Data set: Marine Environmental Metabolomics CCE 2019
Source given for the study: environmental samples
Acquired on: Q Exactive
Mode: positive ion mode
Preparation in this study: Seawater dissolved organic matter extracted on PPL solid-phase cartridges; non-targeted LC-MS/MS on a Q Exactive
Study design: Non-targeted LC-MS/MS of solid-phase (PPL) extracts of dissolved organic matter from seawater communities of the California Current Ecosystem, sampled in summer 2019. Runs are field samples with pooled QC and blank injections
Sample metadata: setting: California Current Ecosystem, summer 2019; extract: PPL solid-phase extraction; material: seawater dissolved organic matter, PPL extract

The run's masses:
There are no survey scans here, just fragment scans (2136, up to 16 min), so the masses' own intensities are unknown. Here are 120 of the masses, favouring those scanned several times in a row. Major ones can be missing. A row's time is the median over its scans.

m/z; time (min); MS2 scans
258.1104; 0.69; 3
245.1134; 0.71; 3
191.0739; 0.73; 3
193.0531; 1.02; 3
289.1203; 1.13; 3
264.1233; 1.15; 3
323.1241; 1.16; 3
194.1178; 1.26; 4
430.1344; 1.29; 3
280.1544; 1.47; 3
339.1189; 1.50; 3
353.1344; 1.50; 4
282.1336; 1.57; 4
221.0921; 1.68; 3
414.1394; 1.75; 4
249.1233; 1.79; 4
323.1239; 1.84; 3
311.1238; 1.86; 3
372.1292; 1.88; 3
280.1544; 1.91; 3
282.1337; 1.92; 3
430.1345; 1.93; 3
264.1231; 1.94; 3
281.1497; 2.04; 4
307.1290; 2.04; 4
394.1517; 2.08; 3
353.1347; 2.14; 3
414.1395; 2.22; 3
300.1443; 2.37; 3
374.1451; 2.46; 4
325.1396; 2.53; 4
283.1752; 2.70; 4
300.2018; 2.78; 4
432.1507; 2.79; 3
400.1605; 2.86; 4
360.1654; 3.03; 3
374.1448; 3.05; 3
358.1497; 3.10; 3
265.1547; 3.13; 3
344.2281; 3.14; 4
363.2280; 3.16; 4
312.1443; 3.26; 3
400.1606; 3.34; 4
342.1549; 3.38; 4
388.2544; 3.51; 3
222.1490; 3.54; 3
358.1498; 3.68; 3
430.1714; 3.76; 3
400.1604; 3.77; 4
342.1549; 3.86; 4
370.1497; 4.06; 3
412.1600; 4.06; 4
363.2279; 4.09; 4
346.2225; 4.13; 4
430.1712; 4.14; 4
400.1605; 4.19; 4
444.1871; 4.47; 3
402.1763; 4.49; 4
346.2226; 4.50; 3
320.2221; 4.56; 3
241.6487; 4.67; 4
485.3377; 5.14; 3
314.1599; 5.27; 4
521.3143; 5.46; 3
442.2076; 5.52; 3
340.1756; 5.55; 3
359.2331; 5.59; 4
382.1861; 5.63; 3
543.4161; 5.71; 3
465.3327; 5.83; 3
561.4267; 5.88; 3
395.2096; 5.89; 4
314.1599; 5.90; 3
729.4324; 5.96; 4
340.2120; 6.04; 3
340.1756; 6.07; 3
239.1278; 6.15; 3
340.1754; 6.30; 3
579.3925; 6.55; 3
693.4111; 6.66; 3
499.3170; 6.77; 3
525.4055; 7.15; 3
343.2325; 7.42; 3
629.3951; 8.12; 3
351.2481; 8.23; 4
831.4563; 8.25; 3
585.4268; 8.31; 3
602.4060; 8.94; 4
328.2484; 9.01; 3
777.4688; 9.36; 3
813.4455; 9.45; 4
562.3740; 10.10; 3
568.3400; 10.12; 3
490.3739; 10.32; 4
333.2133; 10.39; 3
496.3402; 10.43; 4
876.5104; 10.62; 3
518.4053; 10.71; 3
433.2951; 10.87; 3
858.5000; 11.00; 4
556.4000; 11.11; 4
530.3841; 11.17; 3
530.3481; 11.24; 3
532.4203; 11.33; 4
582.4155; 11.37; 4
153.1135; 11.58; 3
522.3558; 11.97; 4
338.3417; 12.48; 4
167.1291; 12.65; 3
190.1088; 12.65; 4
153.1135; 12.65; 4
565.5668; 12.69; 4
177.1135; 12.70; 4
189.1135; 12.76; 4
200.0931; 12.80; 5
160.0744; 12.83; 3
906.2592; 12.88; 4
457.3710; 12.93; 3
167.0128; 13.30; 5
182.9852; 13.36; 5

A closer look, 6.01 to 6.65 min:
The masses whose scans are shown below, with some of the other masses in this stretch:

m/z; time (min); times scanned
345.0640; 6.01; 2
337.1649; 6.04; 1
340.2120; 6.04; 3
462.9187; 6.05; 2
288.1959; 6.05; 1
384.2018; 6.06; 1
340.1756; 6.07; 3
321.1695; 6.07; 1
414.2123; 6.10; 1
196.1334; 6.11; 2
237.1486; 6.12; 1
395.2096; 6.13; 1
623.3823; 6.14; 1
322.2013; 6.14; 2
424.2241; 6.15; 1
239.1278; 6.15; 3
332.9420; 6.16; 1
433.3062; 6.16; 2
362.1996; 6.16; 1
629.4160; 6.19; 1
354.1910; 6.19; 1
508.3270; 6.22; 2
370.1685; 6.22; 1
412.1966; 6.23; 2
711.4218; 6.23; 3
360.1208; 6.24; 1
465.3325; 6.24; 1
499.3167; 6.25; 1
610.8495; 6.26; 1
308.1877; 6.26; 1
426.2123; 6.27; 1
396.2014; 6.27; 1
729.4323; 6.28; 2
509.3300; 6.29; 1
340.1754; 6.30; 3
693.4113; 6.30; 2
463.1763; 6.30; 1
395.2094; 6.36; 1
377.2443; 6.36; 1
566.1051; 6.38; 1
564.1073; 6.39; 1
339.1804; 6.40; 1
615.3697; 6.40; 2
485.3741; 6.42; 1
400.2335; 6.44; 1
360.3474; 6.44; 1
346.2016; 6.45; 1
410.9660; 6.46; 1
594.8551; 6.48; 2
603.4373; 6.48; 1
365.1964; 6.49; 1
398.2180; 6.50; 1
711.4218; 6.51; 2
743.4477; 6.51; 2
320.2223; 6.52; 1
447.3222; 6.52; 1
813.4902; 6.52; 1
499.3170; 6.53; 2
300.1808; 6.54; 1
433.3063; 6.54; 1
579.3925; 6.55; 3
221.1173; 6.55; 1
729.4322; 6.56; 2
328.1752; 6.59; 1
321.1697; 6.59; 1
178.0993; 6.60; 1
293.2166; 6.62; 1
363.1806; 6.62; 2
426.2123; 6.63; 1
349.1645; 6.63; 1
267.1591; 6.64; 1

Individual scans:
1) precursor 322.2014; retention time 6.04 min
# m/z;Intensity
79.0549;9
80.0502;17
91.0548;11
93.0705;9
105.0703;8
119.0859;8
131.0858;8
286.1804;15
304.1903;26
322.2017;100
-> Composition C18H28NO4+; not identified further. Confidence 0.99.
Assigned peaks: 79.0549 C6H7+ | 80.0502 C5H6N+ | 91.0548 C7H7+ | 93.0705 C7H9+ | 105.0703 C8H9+ | 119.0859 C9H11+ | 131.0858 C10H11+ loss of C8H17NO4 | 286.1804 C18H24NO2+ loss of 2 H2O | 322.2017 precursor

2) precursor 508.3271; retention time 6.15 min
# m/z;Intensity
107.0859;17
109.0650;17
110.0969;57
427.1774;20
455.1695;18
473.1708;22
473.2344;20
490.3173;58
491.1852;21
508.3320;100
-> Neutral losses: H2O to 490.3173. By mass alone: 110.0969 C7H12N+, 109.0650 C7H9O+, 107.0859 C8H11+. Formula: undetermined. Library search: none.

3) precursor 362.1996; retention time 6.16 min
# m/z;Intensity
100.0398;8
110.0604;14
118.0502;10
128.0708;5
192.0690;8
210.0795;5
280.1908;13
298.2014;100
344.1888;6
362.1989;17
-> Formula only (level 4): C17H31NO5S, [M+H]+.
Assigned peaks: 100.0398 C4H6NO2+ | 110.0604 C6H8NO+ | 118.0502 C4H8NO3+ | 128.0708 C6H10NO2+ | 192.0690 C7H14NO3S+ loss of C10H18O2 | 210.0795 C7H16NO4S+ loss of C10H16O | 280.1908 C16H26NO3+ | 298.2014 C16H28NO4+ loss of CH4OS | 362.1989 precursor

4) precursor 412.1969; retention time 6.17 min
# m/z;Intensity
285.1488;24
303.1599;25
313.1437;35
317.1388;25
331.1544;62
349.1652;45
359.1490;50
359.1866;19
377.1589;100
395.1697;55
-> C20H30NO8+; most likely C20H26O8 as [M+NH4]+. No structure assigned. Confidence 0.98.
Assigned peaks: 285.1488 C18H21O3+ | 303.1599 C18H23O4+ loss of C2H7NO4 | 313.1437 C19H21O4+ | 317.1388 C18H21O5+ | 331.1544 C19H23O5+ | 349.1652 C19H25O6+ loss of CH5NO2 | 359.1490 C20H23O6+ loss of 2 H2O + NH3

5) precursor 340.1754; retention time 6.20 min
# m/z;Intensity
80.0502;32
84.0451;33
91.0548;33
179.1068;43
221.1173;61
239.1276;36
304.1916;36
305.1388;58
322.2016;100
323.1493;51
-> Composition C17H26NO6+; not identified further. Confidence 0.99.
Assigned peaks: 91.0548 C7H7+ | 179.1068 C11H15O2+ loss of C6H11NO4 | 221.1173 C13H17O3+ loss of C4H9NO3 | 305.1388 C17H21O5+ loss of H2O + NH3 | 323.1493 C17H23O6+ loss of NH3

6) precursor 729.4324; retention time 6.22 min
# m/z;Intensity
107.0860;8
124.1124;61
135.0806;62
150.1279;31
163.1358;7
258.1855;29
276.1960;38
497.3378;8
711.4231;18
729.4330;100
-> Best ion formula, uncertain: C40H61N2O10+. Confidence 0.56.
Assigned peaks: 107.0860 C8H11+ | 124.1124 C8H14N+ | 135.0806 C9H11O+ | 150.1279 C10H16N+ | 163.1358 C11H17N+• | 258.1855 C17H24NO+ | 276.1960 C17H26NO2+ | 497.3378 C30H45N2O4+ | 711.4231 C40H59N2O9+ loss of H2O | 729.4330 precursor

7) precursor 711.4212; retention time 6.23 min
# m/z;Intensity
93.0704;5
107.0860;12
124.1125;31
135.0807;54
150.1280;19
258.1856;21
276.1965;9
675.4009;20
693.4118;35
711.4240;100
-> Best ion formula, uncertain: C40H59N2O9+. Confidence 0.58.
Assigned peaks: 93.0704 C7H9+ | 107.0860 C8H11+ | 124.1125 C8H14N+ | 135.0807 C9H11O+ | 150.1280 C10H16N+ | 258.1856 C17H24NO+ | 276.1965 C17H26NO2+ | 675.4009 C40H55N2O7+ loss of 2 H2O | 693.4118 C40H57N2O8+ loss of H2O | 711.4240 precursor

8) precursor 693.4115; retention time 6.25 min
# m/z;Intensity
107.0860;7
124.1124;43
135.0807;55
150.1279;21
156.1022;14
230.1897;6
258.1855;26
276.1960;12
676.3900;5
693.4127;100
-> By mass alone: 156.1022 C8H14NO2+, 150.1279 C10H16N+, 135.0807 C9H11O+, 124.1124 C8H14N+, 107.0860 C8H11+. Formula candidates: C40H57N2O8+ 0.10. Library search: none.

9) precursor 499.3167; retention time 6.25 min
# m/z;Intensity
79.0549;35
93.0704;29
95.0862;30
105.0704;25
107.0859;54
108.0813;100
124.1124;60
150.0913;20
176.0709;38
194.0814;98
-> Best ion formula, uncertain: C29H43N2O5+. Confidence 0.82.
Assigned peaks: 79.0549 C6H7+ | 93.0704 C7H9+ | 95.0862 C7H11+ | 105.0704 C8H9+ | 107.0859 C8H11+ | 108.0813 C7H10N+ | 124.1124 C8H14N+ | 150.0913 C9H12NO+ | 176.0709 C10H10NO2+ | 194.0814 C10H12NO3+

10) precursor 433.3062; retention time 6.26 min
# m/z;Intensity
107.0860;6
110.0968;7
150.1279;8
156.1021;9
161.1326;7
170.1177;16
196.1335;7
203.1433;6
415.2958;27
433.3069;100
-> Composition C25H41N2O4+; not identified further. Confidence 0.99.
Assigned peaks: 107.0860 C8H11+ | 110.0968 C7H12N+ | 150.1279 C10H16N+ | 156.1021 C8H14NO2+ | 161.1326 C12H17+ | 170.1177 C9H16NO2+ | 196.1335 C11H18NO2+ | 203.1433 C14H19O+ | 415.2958 C25H39N2O3+ loss of H2O | 433.3069 precursor

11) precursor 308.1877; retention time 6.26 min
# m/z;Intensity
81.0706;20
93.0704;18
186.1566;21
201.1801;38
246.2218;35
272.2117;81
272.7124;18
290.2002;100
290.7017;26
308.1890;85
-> Neutral losses: HCl to 272.2117. By mass alone: 93.0704 C7H9+, 81.0706 C6H9+. Formula: undetermined. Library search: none.

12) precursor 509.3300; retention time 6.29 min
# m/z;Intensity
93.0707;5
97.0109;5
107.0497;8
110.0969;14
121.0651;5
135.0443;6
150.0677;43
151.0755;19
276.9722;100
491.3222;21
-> Best ion formula, uncertain: C28H46NO7+. The selected precursor is its M+1 isotope peak.

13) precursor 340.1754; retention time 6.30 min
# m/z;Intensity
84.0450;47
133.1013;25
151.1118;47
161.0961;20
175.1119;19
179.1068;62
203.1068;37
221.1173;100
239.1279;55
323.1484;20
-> Composition C17H26NO6+; not identified further. Confidence 1.00.
Assigned peaks: 84.0450 C4H6NO+ | 151.1118 C10H15O+ loss of C7H11NO5 | 161.0961 C11H13O+ loss of C6H13NO5 | 175.1119 C12H15O+ loss of C5H11NO5 | 179.1068 C11H15O2+ loss of C6H11NO4 | 203.1068 C13H15O2+ loss of C4H11NO4 | 221.1173 C13H17O3+ loss of C4H9NO3 | 239.1279 C13H19O4+ loss of C4H7NO2

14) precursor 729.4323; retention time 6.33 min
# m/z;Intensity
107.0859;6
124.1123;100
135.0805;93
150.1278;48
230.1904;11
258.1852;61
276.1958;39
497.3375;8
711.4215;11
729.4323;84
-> Best ion formula, uncertain: C40H61N2O10+. Confidence 0.56.
Assigned peaks: 107.0859 C8H11+ | 124.1123 C8H14N+ | 135.0805 C9H11O+ | 150.1278 C10H16N+ | 230.1904 C16H24N+ | 258.1852 C17H24NO+ | 497.3375 C30H45N2O4+ | 729.4323 precursor

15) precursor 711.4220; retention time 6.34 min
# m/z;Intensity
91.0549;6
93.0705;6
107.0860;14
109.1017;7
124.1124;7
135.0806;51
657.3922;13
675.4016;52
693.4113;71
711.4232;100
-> Best ion formula, uncertain: C40H59N2O9+. Confidence 0.58.
Assigned peaks: 91.0549 C7H7+ | 93.0705 C7H9+ | 107.0860 C8H11+ | 109.1017 C8H13+ | 124.1124 C8H14N+ | 135.0806 C9H11O+ | 657.3922 C40H53N2O6+ loss of 3 H2O | 675.4016 C40H55N2O7+ loss of 2 H2O | 693.4113 C40H57N2O8+ loss of H2O | 711.4232 precursor

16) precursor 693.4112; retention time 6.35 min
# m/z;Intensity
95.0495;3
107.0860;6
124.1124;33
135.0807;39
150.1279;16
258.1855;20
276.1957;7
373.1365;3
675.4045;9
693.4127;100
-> Neutral losses: H2O to 675.4045. Formula candidates: C32H61N4O10S+ 0.51. Assuming C32H61N4O10S+: peaks explained: 675.4045 C32H59N4O9S+, 373.1365 C14H21N4O8+, 258.1855 C17H24NO+, 150.1279 C10H16N+, 135.0807 C9H11O+, 124.1124 C8H14N+, 107.0860 C8H11+, 95.0495 C6H7O+. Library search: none.

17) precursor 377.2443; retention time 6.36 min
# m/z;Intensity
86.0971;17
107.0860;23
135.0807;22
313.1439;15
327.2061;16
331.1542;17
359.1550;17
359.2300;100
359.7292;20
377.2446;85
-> Composition C21H33N2O4+; not identified further. This scan alone may not settle the call.

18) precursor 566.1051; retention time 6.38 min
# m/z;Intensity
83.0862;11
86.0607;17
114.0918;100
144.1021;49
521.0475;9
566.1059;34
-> By mass alone: 144.1021 C7H14NO2+, 114.0918 C6H12NO+, 86.0607 C4H8NO+, 83.0862 C6H11+. Formula: undetermined. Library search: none.

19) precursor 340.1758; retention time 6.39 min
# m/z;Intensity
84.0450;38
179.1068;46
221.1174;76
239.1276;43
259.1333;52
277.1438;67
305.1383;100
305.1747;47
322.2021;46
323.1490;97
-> Composition C17H26NO6+; not identified further. Confidence 0.99.
Assigned peaks: 179.1068 C11H15O2+ loss of C6H11NO4 | 221.1174 C13H17O3+ loss of C4H9NO3 | 259.1333 C16H19O3+ | 277.1438 C16H21O4+ loss of CH5NO2 | 323.1490 C17H23O6+ loss of NH3

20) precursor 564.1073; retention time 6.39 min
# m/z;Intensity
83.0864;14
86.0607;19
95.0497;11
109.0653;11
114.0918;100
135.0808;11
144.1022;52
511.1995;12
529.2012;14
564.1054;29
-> By mass alone: 144.1022 C7H14NO2+, 135.0808 C9H11O+, 114.0918 C6H12NO+, 109.0653 C7H9O+, 95.0497 C6H7O+, 86.0607 C4H8NO+, 83.0864 C6H11+. Formula: undetermined. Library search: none.

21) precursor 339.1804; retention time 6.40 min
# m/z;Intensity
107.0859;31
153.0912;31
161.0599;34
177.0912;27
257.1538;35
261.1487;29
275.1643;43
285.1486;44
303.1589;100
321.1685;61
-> C18H27O6+; most likely C18H26O6 as [M+H]+. No structure assigned. Confidence 0.85.
Assigned peaks: 107.0859 C8H11+ | 153.0912 C9H13O2+ loss of C9H14O4 | 161.0599 C10H9O2+ loss of C8H18O4 | 177.0912 C11H13O2+ loss of C7H14O4 | 257.1538 C17H21O2+ | 261.1487 C16H21O3+ loss of C2H6O3 | 275.1643 C17H23O3+ loss of CH2O2 + H2O | 285.1486 C18H21O3+ loss of 3 H2O

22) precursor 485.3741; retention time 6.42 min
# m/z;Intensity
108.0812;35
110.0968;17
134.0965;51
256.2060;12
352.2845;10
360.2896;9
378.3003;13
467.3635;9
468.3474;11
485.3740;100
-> C30H49N2O3+; most likely C30H48N2O3 as [M+H]+. No structure assigned. Confidence 0.85.
Assigned peaks: 108.0812 C7H10N+ | 110.0968 C7H12N+ | 134.0965 C9H12N+ | 256.2060 C18H26N+ | 467.3635 C30H47N2O2+ loss of H2O | 468.3474 C30H46NO3+ loss of NH3 | 485.3740 precursor

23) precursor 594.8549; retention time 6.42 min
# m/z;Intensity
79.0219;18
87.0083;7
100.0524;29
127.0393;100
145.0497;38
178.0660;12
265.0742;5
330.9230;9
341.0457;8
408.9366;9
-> By mass alone: 127.0393 C6H7O3+, 87.0083 C3H3O3+. Formula: undetermined. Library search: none.

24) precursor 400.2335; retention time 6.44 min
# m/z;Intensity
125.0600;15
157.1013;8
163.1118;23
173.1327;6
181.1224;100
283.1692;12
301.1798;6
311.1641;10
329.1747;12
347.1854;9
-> C20H34NO7+; most likely C20H30O7 as [M+NH4]+. No structure assigned. This scan alone may not settle the call. Confidence 0.84.
Assigned peaks: 125.0600 C7H9O2+ | 157.1013 C12H13+ | 163.1118 C11H15O+ | 173.1327 C13H17+ | 181.1224 C11H17O2+ | 347.1854 C20H27O5+ loss of 2 H2O + NH3

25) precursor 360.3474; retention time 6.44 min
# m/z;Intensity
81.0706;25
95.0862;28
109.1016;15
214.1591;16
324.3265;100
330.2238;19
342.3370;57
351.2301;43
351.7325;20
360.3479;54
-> C21H46NO3+; most likely C21H45NO3 as [M+H]+. No structure assigned. Confidence 0.91.
Assigned peaks: 81.0706 C6H9+ | 95.0862 C7H11+ | 109.1016 C8H13+ | 324.3265 C21H42NO+ loss of 2 H2O | 342.3370 C21H44NO2+ loss of H2O | 360.3479 precursor

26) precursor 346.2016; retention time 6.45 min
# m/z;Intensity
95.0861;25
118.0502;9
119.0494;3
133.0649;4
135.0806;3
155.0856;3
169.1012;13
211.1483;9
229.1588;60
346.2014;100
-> Composition C20H28NO4+; not identified further. Confidence 1.00.
Assigned peaks: 95.0861 C7H11+ | 118.0502 C4H8NO3+ | 119.0494 C8H7O+ | 133.0649 C9H9O+ | 135.0806 C9H11O+ | 155.0856 C12H11+ loss of C8H17NO4 | 169.1012 C13H13+ loss of C7H15NO4 | 211.1483 C16H19+ loss of C4H9NO4 | 229.1588 C16H21O+ loss of C4H7NO3 | 346.2014 precursor

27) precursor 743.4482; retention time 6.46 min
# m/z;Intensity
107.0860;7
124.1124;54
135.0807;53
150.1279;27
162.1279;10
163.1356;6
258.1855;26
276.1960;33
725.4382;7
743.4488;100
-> Formula candidates: C41H63N2O10+ 0.52. The first would be C41H62N2O10 as [M+H]+. Assuming C41H63N2O10+: peaks explained: 725.4382 C41H61N2O9+, 276.1960 C17H26NO2+, 258.1855 C17H24NO+, 162.1279 C11H16N+, 150.1279 C10H16N+, 135.0807 C9H11O+, 124.1124 C8H14N+, 107.0860 C8H11+. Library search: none.

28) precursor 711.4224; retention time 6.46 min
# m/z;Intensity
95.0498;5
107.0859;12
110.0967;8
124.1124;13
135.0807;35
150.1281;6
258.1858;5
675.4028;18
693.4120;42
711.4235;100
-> Best ion formula, uncertain: C40H59N2O9+. Confidence 0.58.
Assigned peaks: 95.0498 C6H7O+ | 107.0859 C8H11+ | 110.0967 C7H12N+ | 124.1124 C8H14N+ | 135.0807 C9H11O+ | 150.1281 C10H16N+ | 258.1858 C17H24NO+ | 675.4028 C40H55N2O7+ loss of 2 H2O | 693.4120 C40H57N2O8+ loss of H2O | 711.4235 precursor

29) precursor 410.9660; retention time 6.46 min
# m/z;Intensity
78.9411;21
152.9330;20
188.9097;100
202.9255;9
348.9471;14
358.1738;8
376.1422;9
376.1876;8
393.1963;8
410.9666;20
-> Formula: undetermined. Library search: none.

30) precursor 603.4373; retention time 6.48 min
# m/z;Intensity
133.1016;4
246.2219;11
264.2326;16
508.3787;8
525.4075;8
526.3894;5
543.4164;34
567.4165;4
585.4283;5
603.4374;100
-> Best ion formula, uncertain: C35H59N2O6+. Confidence 0.84.
Assigned peaks: 246.2219 C17H28N+ | 264.2326 C17H30NO+ | 508.3787 C33H50NO3+ | 525.4075 C33H53N2O3+ loss of C2H6O3 | 526.3894 C33H52NO4+ loss of C2H7NO2 | 543.4164 C33H55N2O4+ loss of C2H4O2 | 567.4165 C35H55N2O4+ loss of 2 H2O | 585.4283 C35H57N2O5+ loss of H2O | 603.4374 precursor

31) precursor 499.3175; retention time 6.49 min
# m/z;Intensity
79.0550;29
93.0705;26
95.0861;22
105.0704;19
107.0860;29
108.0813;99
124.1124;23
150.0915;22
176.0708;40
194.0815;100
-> Best ion formula, uncertain: C29H43N2O5+. Confidence 0.82.
Assigned peaks: 79.0550 C6H7+ | 93.0705 C7H9+ | 95.0861 C7H11+ | 105.0704 C8H9+ | 107.0860 C8H11+ | 108.0813 C7H10N+ | 124.1124 C8H14N+ | 150.0915 C9H12NO+ | 176.0708 C10H10NO2+ | 194.0815 C10H12NO3+

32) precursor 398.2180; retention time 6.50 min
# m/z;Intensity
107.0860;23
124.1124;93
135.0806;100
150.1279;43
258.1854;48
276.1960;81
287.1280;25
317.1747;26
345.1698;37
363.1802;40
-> Best ion formula, uncertain: C20H32NO7+. Confidence 0.82.
Assigned peaks: 107.0860 C8H11+ | 135.0806 C9H11O+ | 150.1279 C10H16N+ | 258.1854 C17H24NO+ loss of C3H8O6 | 276.1960 C17H26NO2+ loss of C3H6O5 | 287.1280 C17H19O4+ | 345.1698 C20H25O5+ loss of 2 H2O + NH3

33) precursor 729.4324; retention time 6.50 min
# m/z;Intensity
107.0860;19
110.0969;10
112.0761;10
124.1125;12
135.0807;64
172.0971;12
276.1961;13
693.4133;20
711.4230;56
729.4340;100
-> C40H61N2O10+; most likely C40H60N2O10 as [M+H]+. No structure assigned. Confidence 0.74.
Assigned peaks: 107.0860 C8H11+ | 110.0969 C7H12N+ | 112.0761 C6H10NO+ | 124.1125 C8H14N+ | 135.0807 C9H11O+ | 172.0971 C8H14NO3+ | 276.1961 C17H26NO2+ | 693.4133 C40H57N2O8+ loss of 2 H2O | 711.4230 C40H59N2O9+ loss of H2O | 729.4340 precursor

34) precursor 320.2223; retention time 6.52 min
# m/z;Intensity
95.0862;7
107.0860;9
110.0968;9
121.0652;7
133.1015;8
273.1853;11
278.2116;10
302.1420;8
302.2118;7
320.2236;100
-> Composition C19H30NO3+; not identified further. Confidence 1.00.
Assigned peaks: 95.0862 C7H11+ | 107.0860 C8H11+ | 110.0968 C7H12N+ | 121.0652 C8H9O+ loss of C11H21NO2 | 273.1853 C18H25O2+ loss of CH5NO | 278.2116 C17H28NO2+ loss of C2H2O | 302.2118 C19H28NO2+ loss of H2O | 320.2236 precursor
Structure candidates for C19H26O3 [M+NH4]+, most likely first: 12% 19-hydroxyandrost-4-ene-3,17-dione, CC12CCC3C(CCC4=CC(=O)CCC43CO)C1CCC2=O | 88% something else

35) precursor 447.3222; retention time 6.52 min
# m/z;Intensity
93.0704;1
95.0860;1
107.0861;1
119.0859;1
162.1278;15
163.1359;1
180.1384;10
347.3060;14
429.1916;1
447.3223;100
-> Best ion formula, uncertain: C26H43N2O4+. Confidence 0.79.
Assigned peaks: 93.0704 C7H9+ | 95.0860 C7H11+ | 107.0861 C8H11+ | 119.0859 C9H11+ | 162.1278 C11H16N+ | 180.1384 C11H18NO+ | 347.3060 C22H39N2O+ loss of C4H4O3 | 447.3223 precursor

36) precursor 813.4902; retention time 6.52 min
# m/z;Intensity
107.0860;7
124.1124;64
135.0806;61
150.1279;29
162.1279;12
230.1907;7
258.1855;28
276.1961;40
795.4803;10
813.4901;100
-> By mass alone: 162.1279 C11H16N+, 150.1279 C10H16N+, 135.0806 C9H11O+, 124.1124 C8H14N+, 107.0860 C8H11+. Formula: undetermined. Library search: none.

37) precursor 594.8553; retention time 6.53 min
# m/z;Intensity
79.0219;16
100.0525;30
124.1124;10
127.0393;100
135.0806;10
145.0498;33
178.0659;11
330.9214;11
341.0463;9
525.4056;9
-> By mass alone: 135.0806 C9H11O+, 127.0393 C6H7O3+, 124.1124 C8H14N+. Formula: undetermined. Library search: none.

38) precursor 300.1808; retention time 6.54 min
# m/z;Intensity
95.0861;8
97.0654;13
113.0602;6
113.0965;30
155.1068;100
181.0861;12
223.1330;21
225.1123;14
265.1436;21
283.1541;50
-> C15H26NO5+; most likely C15H22O5 as [M+NH4]+. No structure assigned. Confidence 0.99.
Assigned peaks: 95.0861 C7H11+ | 97.0654 C6H9O+ | 113.0602 C6H9O2+ loss of C9H17NO3 | 113.0965 C7H13O+ loss of C8H13NO4 | 155.1068 C9H15O2+ loss of C6H11NO3 | 181.0861 C10H13O3+ loss of C5H13NO2 | 223.1330 C13H19O3+ loss of C2H7NO2 | 225.1123 C12H17O4+ loss of C3H9NO | 265.1436 C15H21O4+ loss of H2O + NH3 | 283.1541 C15H23O5+ loss of NH3

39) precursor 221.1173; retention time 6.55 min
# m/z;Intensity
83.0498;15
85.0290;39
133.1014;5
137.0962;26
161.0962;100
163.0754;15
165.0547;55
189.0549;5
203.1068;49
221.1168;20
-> Composition C13H17O3+; not identified further. Confidence 1.00.
Assigned peaks: 83.0498 C5H7O+ loss of C8H10O2 | 85.0290 C4H5O2+ loss of C9H12O | 137.0962 C9H13O+ loss of C4H4O2 | 161.0962 C11H13O+ loss of C2H4O2 | 163.0754 C10H11O2+ loss of C3H6O | 165.0547 C9H9O3+ loss of C4H8 | 203.1068 C13H15O2+ loss of H2O | 221.1168 precursor

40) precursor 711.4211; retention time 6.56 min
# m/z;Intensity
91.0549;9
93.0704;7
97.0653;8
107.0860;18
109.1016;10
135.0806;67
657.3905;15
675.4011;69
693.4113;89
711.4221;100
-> Best ion formula, uncertain: C40H59N2O9+. Confidence 0.58.
Assigned peaks: 91.0549 C7H7+ | 93.0704 C7H9+ | 97.0653 C6H9O+ | 107.0860 C8H11+ | 109.1016 C8H13+ | 135.0806 C9H11O+ | 657.3905 C40H53N2O6+ loss of 3 H2O | 675.4011 C40H55N2O7+ loss of 2 H2O | 693.4113 C40H57N2O8+ loss of H2O | 711.4221 precursor

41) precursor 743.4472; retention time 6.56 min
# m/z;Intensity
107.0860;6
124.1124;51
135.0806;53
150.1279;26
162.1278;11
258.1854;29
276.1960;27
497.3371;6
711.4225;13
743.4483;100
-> Neutral losses: CH4O to 711.4225. By mass alone: 162.1278 C11H16N+, 150.1279 C10H16N+, 135.0806 C9H11O+, 124.1124 C8H14N+, 107.0860 C8H11+. Formula candidates: C41H63N2O10+ 0.45. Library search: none.

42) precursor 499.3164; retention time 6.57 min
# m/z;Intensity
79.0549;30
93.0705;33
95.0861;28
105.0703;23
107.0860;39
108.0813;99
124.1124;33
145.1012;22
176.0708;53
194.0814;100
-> Best ion formula, uncertain: C29H43N2O5+. Confidence 0.82.
Assigned peaks: 79.0549 C6H7+ | 93.0705 C7H9+ | 95.0861 C7H11+ | 105.0703 C8H9+ | 107.0860 C8H11+ | 108.0813 C7H10N+ | 124.1124 C8H14N+ | 176.0708 C10H10NO2+ | 194.0814 C10H12NO3+

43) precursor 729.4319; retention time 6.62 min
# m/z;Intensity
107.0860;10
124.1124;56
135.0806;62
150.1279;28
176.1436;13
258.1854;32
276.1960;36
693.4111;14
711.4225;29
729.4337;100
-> Best ion formula, uncertain: C40H61N2O10+. Confidence 0.56.
Assigned peaks: 107.0860 C8H11+ | 124.1124 C8H14N+ | 135.0806 C9H11O+ | 150.1279 C10H16N+ | 176.1436 C12H18N+ | 258.1854 C17H24NO+ | 276.1960 C17H26NO2+ | 693.4111 C40H57N2O8+ loss of 2 H2O | 711.4225 C40H59N2O9+ loss of H2O | 729.4337 precursor

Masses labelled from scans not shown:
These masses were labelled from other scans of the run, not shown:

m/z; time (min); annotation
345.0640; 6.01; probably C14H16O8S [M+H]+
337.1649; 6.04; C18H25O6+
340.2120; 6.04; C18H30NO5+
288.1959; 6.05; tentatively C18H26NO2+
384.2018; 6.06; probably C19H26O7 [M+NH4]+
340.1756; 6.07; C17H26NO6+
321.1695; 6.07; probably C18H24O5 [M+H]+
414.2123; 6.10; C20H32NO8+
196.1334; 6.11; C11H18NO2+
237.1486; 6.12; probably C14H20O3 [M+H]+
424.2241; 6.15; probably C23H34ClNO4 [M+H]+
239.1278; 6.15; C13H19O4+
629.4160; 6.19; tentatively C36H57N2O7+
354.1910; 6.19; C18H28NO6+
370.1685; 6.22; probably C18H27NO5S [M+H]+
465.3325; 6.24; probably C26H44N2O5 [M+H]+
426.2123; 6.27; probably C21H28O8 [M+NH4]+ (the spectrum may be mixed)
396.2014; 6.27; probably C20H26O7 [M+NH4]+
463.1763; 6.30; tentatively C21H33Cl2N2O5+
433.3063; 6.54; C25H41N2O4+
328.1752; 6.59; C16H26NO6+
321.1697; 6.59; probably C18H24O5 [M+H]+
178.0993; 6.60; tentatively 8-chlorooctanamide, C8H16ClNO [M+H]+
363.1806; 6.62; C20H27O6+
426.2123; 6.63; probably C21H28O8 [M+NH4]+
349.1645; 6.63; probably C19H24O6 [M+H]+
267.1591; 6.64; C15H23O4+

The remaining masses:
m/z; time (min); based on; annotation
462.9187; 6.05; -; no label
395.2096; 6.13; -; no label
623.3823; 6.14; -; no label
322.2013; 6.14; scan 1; C18H28NO4+
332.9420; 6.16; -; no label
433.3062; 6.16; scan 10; C25H41N2O4+
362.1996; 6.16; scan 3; probably C17H31NO5S [M+H]+
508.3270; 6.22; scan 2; no label
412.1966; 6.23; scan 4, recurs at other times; probably C20H26O8 [M+NH4]+ (perhaps background, or a peak's tail)
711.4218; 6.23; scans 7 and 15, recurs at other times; tentatively C40H59N2O9+ (perhaps background, or a peak's tail)
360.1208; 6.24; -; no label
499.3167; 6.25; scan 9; tentatively C29H43N2O5+
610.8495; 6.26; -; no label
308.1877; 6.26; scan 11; no label
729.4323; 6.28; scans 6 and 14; tentatively C40H61N2O10+
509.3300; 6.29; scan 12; perhaps an isotope peak of C28H46NO7+
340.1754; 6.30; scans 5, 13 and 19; C17H26NO6+
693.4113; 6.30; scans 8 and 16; no label
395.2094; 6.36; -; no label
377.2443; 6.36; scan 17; probably C21H33N2O4+
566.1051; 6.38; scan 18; no label
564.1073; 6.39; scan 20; no label
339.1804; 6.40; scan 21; probably C18H26O6 [M+H]+
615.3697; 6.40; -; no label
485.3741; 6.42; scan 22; probably C30H48N2O3 [M+H]+
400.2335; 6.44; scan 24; probably C20H30O7 [M+NH4]+
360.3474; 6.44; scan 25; probably C21H45NO3 [M+H]+
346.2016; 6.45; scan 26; C20H28NO4+
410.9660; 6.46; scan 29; no label
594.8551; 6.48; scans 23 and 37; no label
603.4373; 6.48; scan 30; tentatively C35H59N2O6+
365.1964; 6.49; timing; probably [M+H-H2O]+ of the molecule that gives 400.2335 (C20H30O7)
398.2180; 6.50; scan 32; tentatively C20H32NO7+
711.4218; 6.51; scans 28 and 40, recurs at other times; tentatively C40H59N2O9+ (perhaps background, or a peak's tail)
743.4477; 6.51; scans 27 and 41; no label
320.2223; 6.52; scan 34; C19H30NO3+
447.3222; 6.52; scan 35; tentatively C26H43N2O4+
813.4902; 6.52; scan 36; no label
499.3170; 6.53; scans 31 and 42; tentatively C29H43N2O5+
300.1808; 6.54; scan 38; probably C15H22O5 [M+NH4]+
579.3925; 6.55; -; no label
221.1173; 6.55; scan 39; C13H17O3+
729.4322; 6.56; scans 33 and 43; probably C40H60N2O10 [M+H]+
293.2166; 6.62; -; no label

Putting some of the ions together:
- At 6.44 min, 2 masses probably come from one molecule, C20H30O7: 400.2335 [M+NH4]+ and 365.1964 [M+H-H2O]+.